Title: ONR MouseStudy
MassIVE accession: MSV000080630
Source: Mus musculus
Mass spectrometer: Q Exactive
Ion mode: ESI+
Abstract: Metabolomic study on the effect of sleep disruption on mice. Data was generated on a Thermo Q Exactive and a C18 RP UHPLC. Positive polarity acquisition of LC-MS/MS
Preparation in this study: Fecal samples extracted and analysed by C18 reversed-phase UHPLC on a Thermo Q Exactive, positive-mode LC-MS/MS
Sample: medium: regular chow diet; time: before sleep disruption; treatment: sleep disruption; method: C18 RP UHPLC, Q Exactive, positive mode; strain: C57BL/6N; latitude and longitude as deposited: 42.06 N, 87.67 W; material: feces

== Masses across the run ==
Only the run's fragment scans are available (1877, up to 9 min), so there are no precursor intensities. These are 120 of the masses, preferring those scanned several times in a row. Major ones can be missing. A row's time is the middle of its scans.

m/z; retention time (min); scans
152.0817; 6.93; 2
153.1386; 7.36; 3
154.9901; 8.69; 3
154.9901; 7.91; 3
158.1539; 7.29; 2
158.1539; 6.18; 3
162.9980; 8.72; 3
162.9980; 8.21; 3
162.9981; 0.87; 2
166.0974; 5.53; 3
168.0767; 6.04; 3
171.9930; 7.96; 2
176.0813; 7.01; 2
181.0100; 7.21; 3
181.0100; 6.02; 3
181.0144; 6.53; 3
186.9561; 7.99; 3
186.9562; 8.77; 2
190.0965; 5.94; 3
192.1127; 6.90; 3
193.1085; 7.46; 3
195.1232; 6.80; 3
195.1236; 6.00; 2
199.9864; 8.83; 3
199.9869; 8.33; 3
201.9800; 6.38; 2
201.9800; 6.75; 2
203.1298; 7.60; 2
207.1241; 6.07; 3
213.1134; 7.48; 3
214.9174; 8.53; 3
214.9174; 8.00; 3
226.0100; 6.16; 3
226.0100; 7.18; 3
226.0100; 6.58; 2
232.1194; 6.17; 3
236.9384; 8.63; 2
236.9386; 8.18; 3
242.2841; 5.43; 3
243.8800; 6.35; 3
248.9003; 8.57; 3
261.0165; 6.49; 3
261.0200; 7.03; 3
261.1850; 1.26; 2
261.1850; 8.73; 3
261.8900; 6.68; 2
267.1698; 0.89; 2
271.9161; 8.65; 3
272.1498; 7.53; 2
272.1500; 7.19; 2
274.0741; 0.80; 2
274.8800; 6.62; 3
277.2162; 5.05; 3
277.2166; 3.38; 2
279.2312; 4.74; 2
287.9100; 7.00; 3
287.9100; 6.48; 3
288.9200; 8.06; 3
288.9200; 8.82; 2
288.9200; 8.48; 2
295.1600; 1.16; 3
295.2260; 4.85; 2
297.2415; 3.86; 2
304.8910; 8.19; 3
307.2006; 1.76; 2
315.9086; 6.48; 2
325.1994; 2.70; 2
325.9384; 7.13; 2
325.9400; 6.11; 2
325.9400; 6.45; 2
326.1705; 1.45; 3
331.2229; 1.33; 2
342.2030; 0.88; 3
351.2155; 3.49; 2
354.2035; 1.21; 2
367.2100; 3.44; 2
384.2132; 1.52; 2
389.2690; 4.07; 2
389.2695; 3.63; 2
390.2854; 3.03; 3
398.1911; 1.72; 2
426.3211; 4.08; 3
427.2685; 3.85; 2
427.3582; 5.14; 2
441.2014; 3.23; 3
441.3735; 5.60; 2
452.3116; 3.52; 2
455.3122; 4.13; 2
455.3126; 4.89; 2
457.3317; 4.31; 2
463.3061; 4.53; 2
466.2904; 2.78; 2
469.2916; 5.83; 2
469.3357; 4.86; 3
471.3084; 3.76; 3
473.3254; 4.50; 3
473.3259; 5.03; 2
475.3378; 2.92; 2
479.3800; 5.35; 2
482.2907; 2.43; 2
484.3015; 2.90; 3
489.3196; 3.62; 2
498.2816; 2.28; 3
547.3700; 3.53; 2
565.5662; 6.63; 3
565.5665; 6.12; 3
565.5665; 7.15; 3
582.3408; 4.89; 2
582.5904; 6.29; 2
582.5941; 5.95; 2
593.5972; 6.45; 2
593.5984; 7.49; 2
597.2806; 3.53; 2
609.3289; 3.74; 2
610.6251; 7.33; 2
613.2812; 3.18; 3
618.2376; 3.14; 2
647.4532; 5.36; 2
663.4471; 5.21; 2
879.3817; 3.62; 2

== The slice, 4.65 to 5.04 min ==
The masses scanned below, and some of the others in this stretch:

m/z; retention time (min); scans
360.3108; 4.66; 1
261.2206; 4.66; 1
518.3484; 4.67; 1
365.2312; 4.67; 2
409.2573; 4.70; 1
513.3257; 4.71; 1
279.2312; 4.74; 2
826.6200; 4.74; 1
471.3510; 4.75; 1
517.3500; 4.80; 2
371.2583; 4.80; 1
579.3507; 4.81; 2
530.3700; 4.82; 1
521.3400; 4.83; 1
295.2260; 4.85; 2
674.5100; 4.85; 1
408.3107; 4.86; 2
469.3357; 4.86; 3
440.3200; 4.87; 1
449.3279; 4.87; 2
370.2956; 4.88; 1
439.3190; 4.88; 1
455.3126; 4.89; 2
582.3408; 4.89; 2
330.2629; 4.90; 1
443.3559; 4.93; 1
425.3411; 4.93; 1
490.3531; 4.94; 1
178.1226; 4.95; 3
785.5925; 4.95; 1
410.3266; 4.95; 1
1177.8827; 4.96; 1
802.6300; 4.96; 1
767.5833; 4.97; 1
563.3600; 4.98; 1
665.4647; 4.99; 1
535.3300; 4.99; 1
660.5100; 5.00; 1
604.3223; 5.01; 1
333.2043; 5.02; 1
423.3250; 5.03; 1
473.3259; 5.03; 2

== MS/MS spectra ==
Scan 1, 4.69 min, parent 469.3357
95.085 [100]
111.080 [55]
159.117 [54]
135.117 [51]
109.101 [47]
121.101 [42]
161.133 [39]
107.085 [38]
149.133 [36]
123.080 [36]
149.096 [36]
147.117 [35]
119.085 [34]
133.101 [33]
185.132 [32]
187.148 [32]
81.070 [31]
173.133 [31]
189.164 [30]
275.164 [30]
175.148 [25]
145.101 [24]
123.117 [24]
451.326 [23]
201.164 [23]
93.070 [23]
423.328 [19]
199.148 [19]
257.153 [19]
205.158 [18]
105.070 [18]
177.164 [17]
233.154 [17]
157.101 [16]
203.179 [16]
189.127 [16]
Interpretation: Ion formula probably C24H45N4O5+. The call may need more than this one scan.
Fragment ions:
81.070 C6H9+
93.070 C7H9+
95.085 C7H11+
105.070 C8H9+
107.085 C8H11+
109.101 C8H13+
111.080 C7H11O+
119.085 C9H11+
123.080 C8H11O+
123.117 C9H15+
133.101 C10H13+
135.117 C10H15+
145.101 C11H13+
147.117 C11H15+
149.096 C10H13O+
149.133 C11H17+
157.101 C12H13+
159.117 C12H15+
161.133 C12H17+
173.133 C13H17+
175.148 C13H19+
177.164 C13H21+
185.132 C14H17+
187.148 C14H19+
189.127 C13H17O+
189.164 C14H21+
199.148 C15H19+
201.164 C15H21+
203.179 C15H23+
205.158 C14H21O+
233.154 C15H21O2+
257.153 C17H21O2+
451.326 C24H43N4O4+

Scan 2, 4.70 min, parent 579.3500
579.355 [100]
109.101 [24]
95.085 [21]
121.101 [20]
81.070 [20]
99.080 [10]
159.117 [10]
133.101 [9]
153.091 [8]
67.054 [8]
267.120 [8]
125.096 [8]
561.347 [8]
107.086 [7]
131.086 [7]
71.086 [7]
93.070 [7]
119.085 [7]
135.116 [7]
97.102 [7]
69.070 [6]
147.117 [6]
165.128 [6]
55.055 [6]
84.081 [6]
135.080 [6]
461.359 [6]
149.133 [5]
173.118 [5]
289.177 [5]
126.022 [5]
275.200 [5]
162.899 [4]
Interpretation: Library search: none. No formula scored well. Low-mass fragments fit 173.118 C9H17O3+, 159.117 C12H15+, 149.133 C11H17+, 147.117 C11H15+, 135.116 C10H15+, 133.101 C10H13+, 131.086 C10H11+, 119.085 C9H11+, 109.101 C8H13+, 107.086 C8H11+, 97.102 C7H13+, 95.085 C7H11+, 93.070 C7H9+, 84.081 C5H10N+, 81.070 C6H9+, 71.086 C5H11+, 69.070 C5H9+, 67.054 C5H7+, 55.055 C4H7+. Commonly read as 84.081 (lysine or pipecolate immonium), though other structures fit.

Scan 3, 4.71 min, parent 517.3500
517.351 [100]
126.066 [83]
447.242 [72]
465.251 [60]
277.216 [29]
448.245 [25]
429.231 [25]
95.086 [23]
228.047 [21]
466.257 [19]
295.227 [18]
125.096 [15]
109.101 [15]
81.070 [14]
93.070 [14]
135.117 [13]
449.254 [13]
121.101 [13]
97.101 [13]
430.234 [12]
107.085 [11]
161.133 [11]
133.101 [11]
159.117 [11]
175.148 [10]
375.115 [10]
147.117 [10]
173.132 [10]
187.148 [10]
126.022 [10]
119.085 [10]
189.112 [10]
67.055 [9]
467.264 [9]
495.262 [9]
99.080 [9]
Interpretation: Likely formula C29H50O6 ([M+Na]+, ion C29H50NaO6+). This ion alone may not settle the call.
Fragment ions:
67.055 C5H7+
81.070 C6H9+
93.070 C7H9+
95.086 C7H11+
97.101 C7H13+
99.080 C6H11O+
107.085 C8H11+
109.101 C8H13+
119.085 C9H11+
125.096 C8H13O+
133.101 C10H13+
135.117 C10H15+
147.117 C11H15+
159.117 C12H15+
161.133 C12H17+
173.132 C13H17+
175.148 C13H19+
187.148 C14H19+
189.112 C9H17O4+
295.227 C18H31O3+
517.351 precursor

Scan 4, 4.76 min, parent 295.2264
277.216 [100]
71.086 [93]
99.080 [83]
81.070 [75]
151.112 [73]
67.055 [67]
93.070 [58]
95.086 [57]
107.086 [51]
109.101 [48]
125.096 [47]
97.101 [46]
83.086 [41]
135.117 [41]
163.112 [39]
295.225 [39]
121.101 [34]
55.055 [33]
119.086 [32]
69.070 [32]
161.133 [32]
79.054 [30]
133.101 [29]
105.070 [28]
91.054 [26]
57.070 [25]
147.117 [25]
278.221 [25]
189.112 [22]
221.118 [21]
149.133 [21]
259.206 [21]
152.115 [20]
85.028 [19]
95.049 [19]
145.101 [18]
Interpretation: Ion formula C18H31O3+; adduct and structure open.
Fragment ions:
55.055 C4H7+
57.070 C4H9+
67.055 C5H7+
69.070 C5H9+
71.086 C5H11+
79.054 C6H7+
81.070 C6H9+
83.086 C6H11+
85.028 C4H5O2+
91.054 C7H7+
93.070 C7H9+
95.049 C6H7O+
95.086 C7H11+
97.101 C7H13+
99.080 C6H11O+
105.070 C8H9+
107.086 C8H11+
109.101 C8H13+
119.086 C9H11+
125.096 C8H13O+
133.101 C10H13+
135.117 C10H15+
145.101 C11H13+
147.117 C11H15+
149.133 C11H17+
151.112 C10H15O+
161.133 C12H17+
163.112 C11H15O+
259.206 C18H27O+
277.216 C18H29O2+
295.225 precursor

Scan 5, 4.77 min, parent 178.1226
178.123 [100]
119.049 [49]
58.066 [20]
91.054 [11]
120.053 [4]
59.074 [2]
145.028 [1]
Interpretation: Ion formula C11H16NO+; adduct and structure open.
Fragment ions:
58.066 C3H8N+
91.054 C7H7+
119.049 C8H7O+
178.123 precursor
Ranked candidates for C11H16NO [M]+:
(3-formylphenyl)methyl-trimethylazanium, C[N+](C)(C)Cc1cccc(C=O)c1, p=0.34
(2-formylphenyl)methyl-trimethylazanium, C[N+](C)(C)Cc1ccccc1C=O, p=0.27
trimethyl(phenacyl)azanium, C[N+](C)(C)CC(=O)c1ccccc1, p=0.16
(4-formylphenyl)methyl-trimethylazanium, C[N+](C)(C)Cc1ccc(C=O)cc1, p=0.04
none of these, p=0.19

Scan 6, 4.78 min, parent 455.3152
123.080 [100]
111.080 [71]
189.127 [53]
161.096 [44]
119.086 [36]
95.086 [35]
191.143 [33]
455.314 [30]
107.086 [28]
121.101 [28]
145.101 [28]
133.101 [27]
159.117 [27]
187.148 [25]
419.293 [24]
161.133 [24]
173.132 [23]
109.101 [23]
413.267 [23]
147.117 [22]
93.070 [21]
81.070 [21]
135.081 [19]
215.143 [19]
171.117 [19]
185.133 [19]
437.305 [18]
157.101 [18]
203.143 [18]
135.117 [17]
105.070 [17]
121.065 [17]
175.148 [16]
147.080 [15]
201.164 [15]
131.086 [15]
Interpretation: Ion formula C29H43O4+; adduct and structure open.
Fragment ions:
81.070 C6H9+
93.070 C7H9+
95.086 C7H11+
105.070 C8H9+
107.086 C8H11+
109.101 C8H13+
111.080 C7H11O+
119.086 C9H11+
121.065 C8H9O+
123.080 C8H11O+
131.086 C10H11+
133.101 C10H13+
135.081 C9H11O+
135.117 C10H15+
145.101 C11H13+
147.080 C10H11O+
147.117 C11H15+
157.101 C12H13+
159.117 C12H15+
161.096 C11H13O+
161.133 C12H17+
171.117 C13H15+
173.132 C13H17+
175.148 C13H19+
185.133 C14H17+
187.148 C14H19+
189.127 C13H17O+
191.143 C13H19O+
201.164 C15H21+
203.143 C14H19O+
215.143 C15H19O+
413.267 C26H37O4+
419.293 C29H39O2+
437.305 C29H41O3+
455.314 precursor

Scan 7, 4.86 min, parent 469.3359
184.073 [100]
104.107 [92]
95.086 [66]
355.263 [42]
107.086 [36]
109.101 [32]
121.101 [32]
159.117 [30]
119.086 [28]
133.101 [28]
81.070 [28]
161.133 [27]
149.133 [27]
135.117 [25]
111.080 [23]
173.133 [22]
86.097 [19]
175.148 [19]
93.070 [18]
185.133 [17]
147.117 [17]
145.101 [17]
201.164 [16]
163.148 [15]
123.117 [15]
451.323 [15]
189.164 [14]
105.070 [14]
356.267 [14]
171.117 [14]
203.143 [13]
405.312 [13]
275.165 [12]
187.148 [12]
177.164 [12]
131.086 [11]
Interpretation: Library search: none. No formula scored well. Low-mass fragments fit 173.133 C13H17+, 171.117 C13H15+, 163.148 C12H19+, 161.133 C12H17+, 159.117 C12H15+, 149.133 C11H17+, 147.117 C11H15+, 145.101 C11H13+, 135.117 C10H15+, 133.101 C10H13+, 131.086 C10H11+, 123.117 C9H15+, 119.086 C9H11+, 109.101 C8H13+, 107.086 C8H11+, 105.070 C8H9+, 104.107 C5H14NO+, 95.086 C7H11+, 93.070 C7H9+, 86.097 C5H12N+, 81.070 C6H9+. Commonly read as 104.107 (choline), though other structures fit.

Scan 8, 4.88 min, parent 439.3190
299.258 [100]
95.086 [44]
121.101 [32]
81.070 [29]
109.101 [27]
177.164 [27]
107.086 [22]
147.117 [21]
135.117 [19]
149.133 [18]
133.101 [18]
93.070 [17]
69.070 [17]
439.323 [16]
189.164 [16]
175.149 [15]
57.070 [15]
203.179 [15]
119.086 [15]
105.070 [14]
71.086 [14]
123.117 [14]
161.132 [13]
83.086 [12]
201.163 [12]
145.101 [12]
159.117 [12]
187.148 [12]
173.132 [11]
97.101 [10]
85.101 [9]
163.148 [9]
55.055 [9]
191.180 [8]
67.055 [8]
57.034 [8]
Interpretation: Level 3: related to the [M+H]+ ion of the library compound, CC(=CCCC(C)C1CCC2(C)C3=CCC4C(C)(C)C(=O)CCC4(C)C3CCC12C)C(=O)O, with -CH4 (-16.0313 Da). Likely C29H42O3, observed as [M+H]+. The formula is firmer than the structure.
Fragment ions:
55.055 C4H7+
67.055 C5H7+
69.070 C5H9+
81.070 C6H9+
83.086 C6H11+
93.070 C7H9+
95.086 C7H11+
105.070 C8H9+
107.086 C8H11+
109.101 C8H13+
119.086 C9H11+
123.117 C9H15+
133.101 C10H13+
135.117 C10H15+
145.101 C11H13+
147.117 C11H15+
149.133 C11H17+
159.117 C12H15+
161.132 C12H17+
163.148 C12H19+
173.132 C13H17+
175.149 C13H19+
187.148 C14H19+
189.164 C14H21+
201.163 C15H21+
203.179 C15H23+
439.323 precursor

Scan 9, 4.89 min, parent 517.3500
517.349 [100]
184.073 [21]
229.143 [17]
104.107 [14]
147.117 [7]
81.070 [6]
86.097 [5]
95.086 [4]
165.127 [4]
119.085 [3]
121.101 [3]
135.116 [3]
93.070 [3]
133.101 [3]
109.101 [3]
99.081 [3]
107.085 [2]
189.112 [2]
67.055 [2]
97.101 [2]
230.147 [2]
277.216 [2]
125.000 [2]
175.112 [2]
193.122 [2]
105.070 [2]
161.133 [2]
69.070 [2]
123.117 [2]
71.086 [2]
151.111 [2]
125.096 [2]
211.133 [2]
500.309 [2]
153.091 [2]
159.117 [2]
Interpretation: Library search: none. No formula scored well. Low-mass fragments fit 161.133 C12H17+, 159.117 C12H15+, 147.117 C11H15+, 135.116 C10H15+, 133.101 C10H13+, 123.117 C9H15+, 119.085 C9H11+, 109.101 C8H13+, 107.085 C8H11+, 105.070 C8H9+, 104.107 C5H14NO+, 99.081 C6H11O+, 97.101 C7H13+, 95.086 C7H11+, 93.070 C7H9+, 86.097 C5H12N+, 81.070 C6H9+, 71.086 C5H11+, 69.070 C5H9+, 67.055 C5H7+. Commonly read as 104.107 (choline), though other structures fit.

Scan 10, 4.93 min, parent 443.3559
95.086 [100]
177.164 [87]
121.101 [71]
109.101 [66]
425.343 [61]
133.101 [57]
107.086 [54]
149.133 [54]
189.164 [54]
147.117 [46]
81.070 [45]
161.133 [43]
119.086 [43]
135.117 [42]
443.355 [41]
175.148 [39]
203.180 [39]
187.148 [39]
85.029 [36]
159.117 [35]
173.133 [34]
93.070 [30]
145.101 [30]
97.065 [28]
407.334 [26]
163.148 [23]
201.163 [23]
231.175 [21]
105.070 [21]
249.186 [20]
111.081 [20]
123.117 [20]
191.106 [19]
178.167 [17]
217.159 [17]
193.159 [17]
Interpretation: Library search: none. Candidate ion formulas, none certain: C26H51O3S+, score 0.38. Mass differences fit 2 H2O to 407.334. Low-mass fragments fit 173.133 C13H17+, 163.148 C12H19+, 161.133 C12H17+, 159.117 C12H15+, 149.133 C11H17+, 147.117 C11H15+, 145.101 C11H13+, 135.117 C10H15+, 133.101 C10H13+, 123.117 C9H15+, 119.086 C9H11+, 109.101 C8H13+, 107.086 C8H11+, 105.070 C8H9+, 95.086 C7H11+, 93.070 C7H9+, 85.029 C4H5O2+, 81.070 C6H9+.

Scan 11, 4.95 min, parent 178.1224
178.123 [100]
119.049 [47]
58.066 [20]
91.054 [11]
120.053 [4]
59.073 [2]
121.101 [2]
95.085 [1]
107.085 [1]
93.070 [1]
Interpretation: Ion formula C11H16NO+; adduct and structure open.
Fragment ions:
58.066 C3H8N+
91.054 C7H7+
119.049 C8H7O+
178.123 precursor
Ranked candidates for C11H16NO [M]+:
(3-formylphenyl)methyl-trimethylazanium, C[N+](C)(C)Cc1cccc(C=O)c1, p=0.34
(2-formylphenyl)methyl-trimethylazanium, C[N+](C)(C)Cc1ccccc1C=O, p=0.27
trimethyl(phenacyl)azanium, C[N+](C)(C)CC(=O)c1ccccc1, p=0.16
(4-formylphenyl)methyl-trimethylazanium, C[N+](C)(C)Cc1ccc(C=O)cc1, p=0.04
none of these, p=0.19

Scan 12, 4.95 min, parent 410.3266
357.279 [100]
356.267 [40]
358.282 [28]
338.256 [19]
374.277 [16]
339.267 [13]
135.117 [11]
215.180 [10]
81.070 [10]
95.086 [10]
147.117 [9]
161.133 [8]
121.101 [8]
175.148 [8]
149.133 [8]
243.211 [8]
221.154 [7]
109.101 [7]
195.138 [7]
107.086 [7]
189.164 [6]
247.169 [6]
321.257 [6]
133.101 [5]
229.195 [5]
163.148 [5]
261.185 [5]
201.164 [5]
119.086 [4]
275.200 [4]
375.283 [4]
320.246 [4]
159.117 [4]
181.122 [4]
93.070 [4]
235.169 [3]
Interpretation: Likely Deoxycholic acid, CC(CCC(=O)O)C1CCC2C3CCC4CC(O)CCC4(C)C3CC(O)C12C or a close isomer (C24H40O4, [M+NH4]+). Likely class: Steroids and steroid derivatives.
Fragment ions:
81.070 C6H9+
95.086 C7H11+
107.086 C8H11+
109.101 C8H13+
119.086 C9H11+
133.101 C10H13+
135.117 C10H15+
147.117 C11H15+
149.133 C11H17+
161.133 C12H17+
163.148 C12H19+
175.148 C13H19+
189.164 C14H21+
195.138 C12H19O2+
201.164 C15H21+
215.180 C16H23+
221.154 C14H21O2+
321.257 C24H33+
339.267 C24H35O+
357.279 C24H37O2+
Ranked candidates for C24H40O4 [M+NH4]+:
Deoxycholic acid, CC(CCC(=O)O)C1CCC2C3CCC4CC(O)CCC4(C)C3CC(O)C12C, p=0.40
Hyodeoxycholic acid, CC(CCC(=O)O)C1CCC2C3CC(O)C4CC(O)CCC4(C)C3CCC12C, p=0.08
ChenoDeoxyCholic acid, CC(CCC(=O)O)C1CCC2C3C(O)CC4CC(O)CCC4(C)C3CCC12C, p=0.08
CC(CCC(=O)O)C1CCC2C3CCC4CC(O)CCC4(C)C3C(O)CC12C, p=0.04
11beta,12beta-Dihydroxy-5beta-cholan-24-oic Acid, CC(CCC(=O)O)C1CCC2C3CCC4CCCCC4(C)C3C(O)C(O)C12C, p=0.04
none of these, p=0.36

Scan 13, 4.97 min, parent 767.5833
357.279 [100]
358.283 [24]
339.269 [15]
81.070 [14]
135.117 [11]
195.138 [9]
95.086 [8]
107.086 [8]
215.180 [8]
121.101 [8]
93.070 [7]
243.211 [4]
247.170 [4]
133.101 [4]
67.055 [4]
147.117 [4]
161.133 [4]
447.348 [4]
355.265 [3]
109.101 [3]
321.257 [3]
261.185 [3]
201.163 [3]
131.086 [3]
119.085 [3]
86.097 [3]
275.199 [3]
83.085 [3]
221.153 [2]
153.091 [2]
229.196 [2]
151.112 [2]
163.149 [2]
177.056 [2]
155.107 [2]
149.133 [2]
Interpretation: [M+H]+ of C48H78O7; a weak lead is CC(CCC(=O)OC1CCC2(C)C(CCC3C2CC(O)C2(C)C(C(C)CCC(=O)O)CCC32)C1)C1CCC2C3CCC4CC(O)CCC4(C)C3CC(O)C12C or something close to it. Likely class: Steroids and steroid derivatives.
Fragment ions:
81.070 C6H9+
93.070 C7H9+
95.086 C7H11+
107.086 C8H11+
135.117 C10H15+
195.138 C12H19O2+
215.180 C16H23+
243.211 C18H27+
247.170 C16H23O2+
339.269 C24H35O+
357.279 C24H37O2+

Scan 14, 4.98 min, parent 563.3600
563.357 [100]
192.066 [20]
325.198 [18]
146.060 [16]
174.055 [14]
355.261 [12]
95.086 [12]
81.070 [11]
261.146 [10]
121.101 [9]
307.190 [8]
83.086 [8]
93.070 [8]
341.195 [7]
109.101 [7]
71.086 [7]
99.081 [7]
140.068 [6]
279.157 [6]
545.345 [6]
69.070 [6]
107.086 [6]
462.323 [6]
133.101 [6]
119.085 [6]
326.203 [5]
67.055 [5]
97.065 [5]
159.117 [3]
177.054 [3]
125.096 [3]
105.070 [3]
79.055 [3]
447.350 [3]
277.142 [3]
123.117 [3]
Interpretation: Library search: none. No formula scored well. Low-mass fragments fit 159.117 C12H15+, 133.101 C10H13+, 123.117 C9H15+, 119.085 C9H11+, 109.101 C8H13+, 107.086 C8H11+, 105.070 C8H9+, 97.065 C6H9O+, 95.086 C7H11+, 93.070 C7H9+, 83.086 C6H11+, 81.070 C6H9+, 79.055 C6H7+, 71.086 C5H11+, 69.070 C5H9+, 67.055 C5H7+.

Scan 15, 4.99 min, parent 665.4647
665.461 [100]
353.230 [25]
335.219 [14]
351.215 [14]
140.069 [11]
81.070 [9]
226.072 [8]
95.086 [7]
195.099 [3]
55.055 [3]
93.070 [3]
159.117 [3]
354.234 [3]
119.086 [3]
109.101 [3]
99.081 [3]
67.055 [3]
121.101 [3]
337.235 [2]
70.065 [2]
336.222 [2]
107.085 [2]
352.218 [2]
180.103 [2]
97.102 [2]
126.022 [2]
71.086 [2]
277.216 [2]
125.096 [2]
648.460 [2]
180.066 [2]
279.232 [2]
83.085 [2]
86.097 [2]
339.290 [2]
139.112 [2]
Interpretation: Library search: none. No formula scored well. Low-mass fragments fit 159.117 C12H15+, 139.112 C9H15O+, 125.096 C8H13O+, 119.086 C9H11+, 109.101 C8H13+, 107.085 C8H11+, 97.102 C7H13+, 95.086 C7H11+, 93.070 C7H9+, 86.097 C5H12N+, 83.085 C6H11+, 81.070 C6H9+, 71.086 C5H11+, 70.065 C4H8N+, 67.055 C5H7+, 55.055 C4H7+.

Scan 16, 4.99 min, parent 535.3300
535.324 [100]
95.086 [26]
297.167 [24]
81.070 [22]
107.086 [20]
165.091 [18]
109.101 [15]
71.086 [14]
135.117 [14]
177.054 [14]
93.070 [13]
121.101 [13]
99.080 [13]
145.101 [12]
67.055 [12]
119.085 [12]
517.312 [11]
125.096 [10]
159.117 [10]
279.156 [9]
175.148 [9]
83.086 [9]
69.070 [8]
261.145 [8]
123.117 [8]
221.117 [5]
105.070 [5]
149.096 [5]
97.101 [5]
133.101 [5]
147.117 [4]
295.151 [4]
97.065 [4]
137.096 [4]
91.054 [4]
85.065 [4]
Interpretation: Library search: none. No formula scored well. Low-mass fragments fit 159.117 C12H15+, 147.117 C11H15+, 145.101 C11H13+, 135.117 C10H15+, 133.101 C10H13+, 123.117 C9H15+, 119.085 C9H11+, 109.101 C8H13+, 107.086 C8H11+, 105.070 C8H9+, 97.101 C7H13+, 95.086 C7H11+, 93.070 C7H9+, 91.054 C7H7+, 83.086 C6H11+, 81.070 C6H9+, 71.086 C5H11+, 69.070 C5H9+, 67.055 C5H7+. Commonly read as 91.054 (benzyl or tropylium), though other structures fit.

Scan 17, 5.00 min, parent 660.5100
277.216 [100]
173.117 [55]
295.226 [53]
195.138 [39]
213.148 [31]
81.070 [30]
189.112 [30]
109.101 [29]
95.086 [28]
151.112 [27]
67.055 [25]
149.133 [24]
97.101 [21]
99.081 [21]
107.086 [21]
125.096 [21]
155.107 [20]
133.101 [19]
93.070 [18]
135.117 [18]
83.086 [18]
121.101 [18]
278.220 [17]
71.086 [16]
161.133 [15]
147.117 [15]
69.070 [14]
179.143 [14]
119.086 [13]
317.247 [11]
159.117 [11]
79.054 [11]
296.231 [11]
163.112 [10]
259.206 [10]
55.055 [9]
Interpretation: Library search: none. Candidate ion formulas, none certain: C40H71NO4P+, score 0.14. Low-mass fragments fit 161.133 C12H17+, 159.117 C12H15+, 149.133 C11H17+, 147.117 C11H15+, 135.117 C10H15+, 133.101 C10H13+, 119.086 C9H11+, 109.101 C8H13+, 107.086 C8H11+, 97.101 C7H13+, 95.086 C7H11+, 93.070 C7H9+, 83.086 C6H11+, 81.070 C6H9+, 79.054 C6H7+, 71.086 C5H11+, 69.070 C5H9+, 67.055 C5H7+, 55.055 C4H7+.

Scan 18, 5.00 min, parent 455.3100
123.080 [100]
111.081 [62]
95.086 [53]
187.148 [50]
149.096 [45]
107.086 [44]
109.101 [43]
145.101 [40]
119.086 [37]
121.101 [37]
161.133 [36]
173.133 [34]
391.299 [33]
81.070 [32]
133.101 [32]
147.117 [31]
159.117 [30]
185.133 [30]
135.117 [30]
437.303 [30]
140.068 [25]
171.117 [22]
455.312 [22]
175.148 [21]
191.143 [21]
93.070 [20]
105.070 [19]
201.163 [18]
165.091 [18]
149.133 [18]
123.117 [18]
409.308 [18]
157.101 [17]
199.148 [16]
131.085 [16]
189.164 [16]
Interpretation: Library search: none. Candidate ion formulas, none certain: C24H43N2O6+, score 0.81; C22H48O7P+, score 0.10. Top candidate: [M+H]+ of C24H42N2O6. If C24H43N2O6+: assigned product ions: 437.303 C24H41N2O5+, 409.308 C23H41N2O4+, 201.163 C15H21+, 199.148 C15H19+, 191.143 C13H19O+, 189.164 C14H21+, 187.148 C14H19+, 185.133 C14H17+, 175.148 C13H19+, 173.133 C13H17+, 171.117 C13H15+, 165.091 C10H13O2+, 161.133 C12H17+, 159.117 C12H15+, 157.101 C12H13+, 149.133 C11H17+, 149.096 C10H13O+, 147.117 C11H15+, 145.101 C11H13+, 135.117 C10H15+, 133.101 C10H13+, 131.085 C10H11+, 123.117 C9H15+, 123.080 C8H11O+, 119.086 C9H11+, 111.081 C7H11O+, 109.101 C8H13+, 107.086 C8H11+, 105.070 C8H9+, 95.086 C7H11+, 93.070 C7H9+, 81.070 C6H9+.

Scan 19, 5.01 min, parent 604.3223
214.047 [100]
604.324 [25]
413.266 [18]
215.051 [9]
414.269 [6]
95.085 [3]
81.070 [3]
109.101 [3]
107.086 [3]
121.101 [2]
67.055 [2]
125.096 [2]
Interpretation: Likely formula C34H47NO7 ([M+Na]+, ion C34H47NNaO7+). This scan alone may not settle the call.
Fragment ions:
214.047 C10H9NNaO3+
604.324 precursor
Ranked candidates for C34H47NO7 [M+Na]+:
CC(CCC(=O)O)C1CCC2C3C(O)CC4CC(OC(=O)CC5C(=O)Nc6ccccc65)CCC4(C)C3CC(O)C12C (in silico), p=0.14
none of these, p=0.86

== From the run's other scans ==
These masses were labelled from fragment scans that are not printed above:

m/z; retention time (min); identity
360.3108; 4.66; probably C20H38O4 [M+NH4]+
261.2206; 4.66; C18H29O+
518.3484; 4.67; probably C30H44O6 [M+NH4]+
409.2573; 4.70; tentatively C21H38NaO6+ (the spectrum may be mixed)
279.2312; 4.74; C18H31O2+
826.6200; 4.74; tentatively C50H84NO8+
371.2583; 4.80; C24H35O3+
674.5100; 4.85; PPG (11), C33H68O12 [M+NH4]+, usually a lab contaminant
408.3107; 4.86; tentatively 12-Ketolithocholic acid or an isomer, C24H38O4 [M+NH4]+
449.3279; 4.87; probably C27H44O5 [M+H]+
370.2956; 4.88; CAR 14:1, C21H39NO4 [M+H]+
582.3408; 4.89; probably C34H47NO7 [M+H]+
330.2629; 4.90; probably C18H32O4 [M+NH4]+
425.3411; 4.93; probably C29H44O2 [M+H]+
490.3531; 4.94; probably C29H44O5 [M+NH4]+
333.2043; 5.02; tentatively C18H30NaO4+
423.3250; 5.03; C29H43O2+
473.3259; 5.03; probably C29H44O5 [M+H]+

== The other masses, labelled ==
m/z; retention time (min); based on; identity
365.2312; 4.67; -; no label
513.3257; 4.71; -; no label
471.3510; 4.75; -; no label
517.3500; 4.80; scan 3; probably C29H50O6 [M+Na]+
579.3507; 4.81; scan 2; no label
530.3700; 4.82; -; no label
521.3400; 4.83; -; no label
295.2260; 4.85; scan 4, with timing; probably [M+H-H2O]+ of the molecule that gives 330.2629 (C18H32O4)
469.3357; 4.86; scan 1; tentatively C24H45N4O5+
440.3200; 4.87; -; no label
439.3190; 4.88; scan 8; probably C29H42O3 [M+H]+
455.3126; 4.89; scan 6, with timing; probably [M+H-H2O]+ of the molecule that gives 490.3531 (C29H44O5)
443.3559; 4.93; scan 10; no label
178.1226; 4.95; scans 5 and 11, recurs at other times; C11H16NO+ (perhaps background, or a peak's tail)
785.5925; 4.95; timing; probably [2M+H]+ of the molecule that gives 410.3266 (likely Deoxycholic acid or an isomer)
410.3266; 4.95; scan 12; likely Deoxycholic acid or an isomer, C24H40O4 [M+NH4]+
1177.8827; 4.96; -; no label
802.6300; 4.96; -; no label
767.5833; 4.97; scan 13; tentatively CC(CCC(=O)OC1CCC2(C)C(CCC3C2CC(O)C2(C)C(C(C)CCC(=O)O)CCC32)C1)C1CCC2C3CCC4CC(O)CCC4(C)C3CC(O)C12C or an isomer, C48H78O7 [M+H]+
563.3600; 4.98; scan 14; no label
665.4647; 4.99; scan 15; no label
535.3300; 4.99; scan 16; no label
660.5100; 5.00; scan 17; no label
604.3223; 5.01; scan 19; probably C34H47NO7 [M+Na]+

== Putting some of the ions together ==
- At 4.90 min, 2 masses probably come from one molecule, C18H32O4: 330.2629 [M+NH4]+ and 295.2260 [M+H-H2O]+.
- At 4.94 min, 2 masses probably come from one molecule, C29H44O5: 490.3531 [M+NH4]+ and 455.3126 [M+H-H2O]+.
- At 4.95 min, 2 masses probably come from one molecule, likely Deoxycholic acid or an isomer (C24H40O4): 410.3266 [M+NH4]+ and 785.5925 [2M+H]+.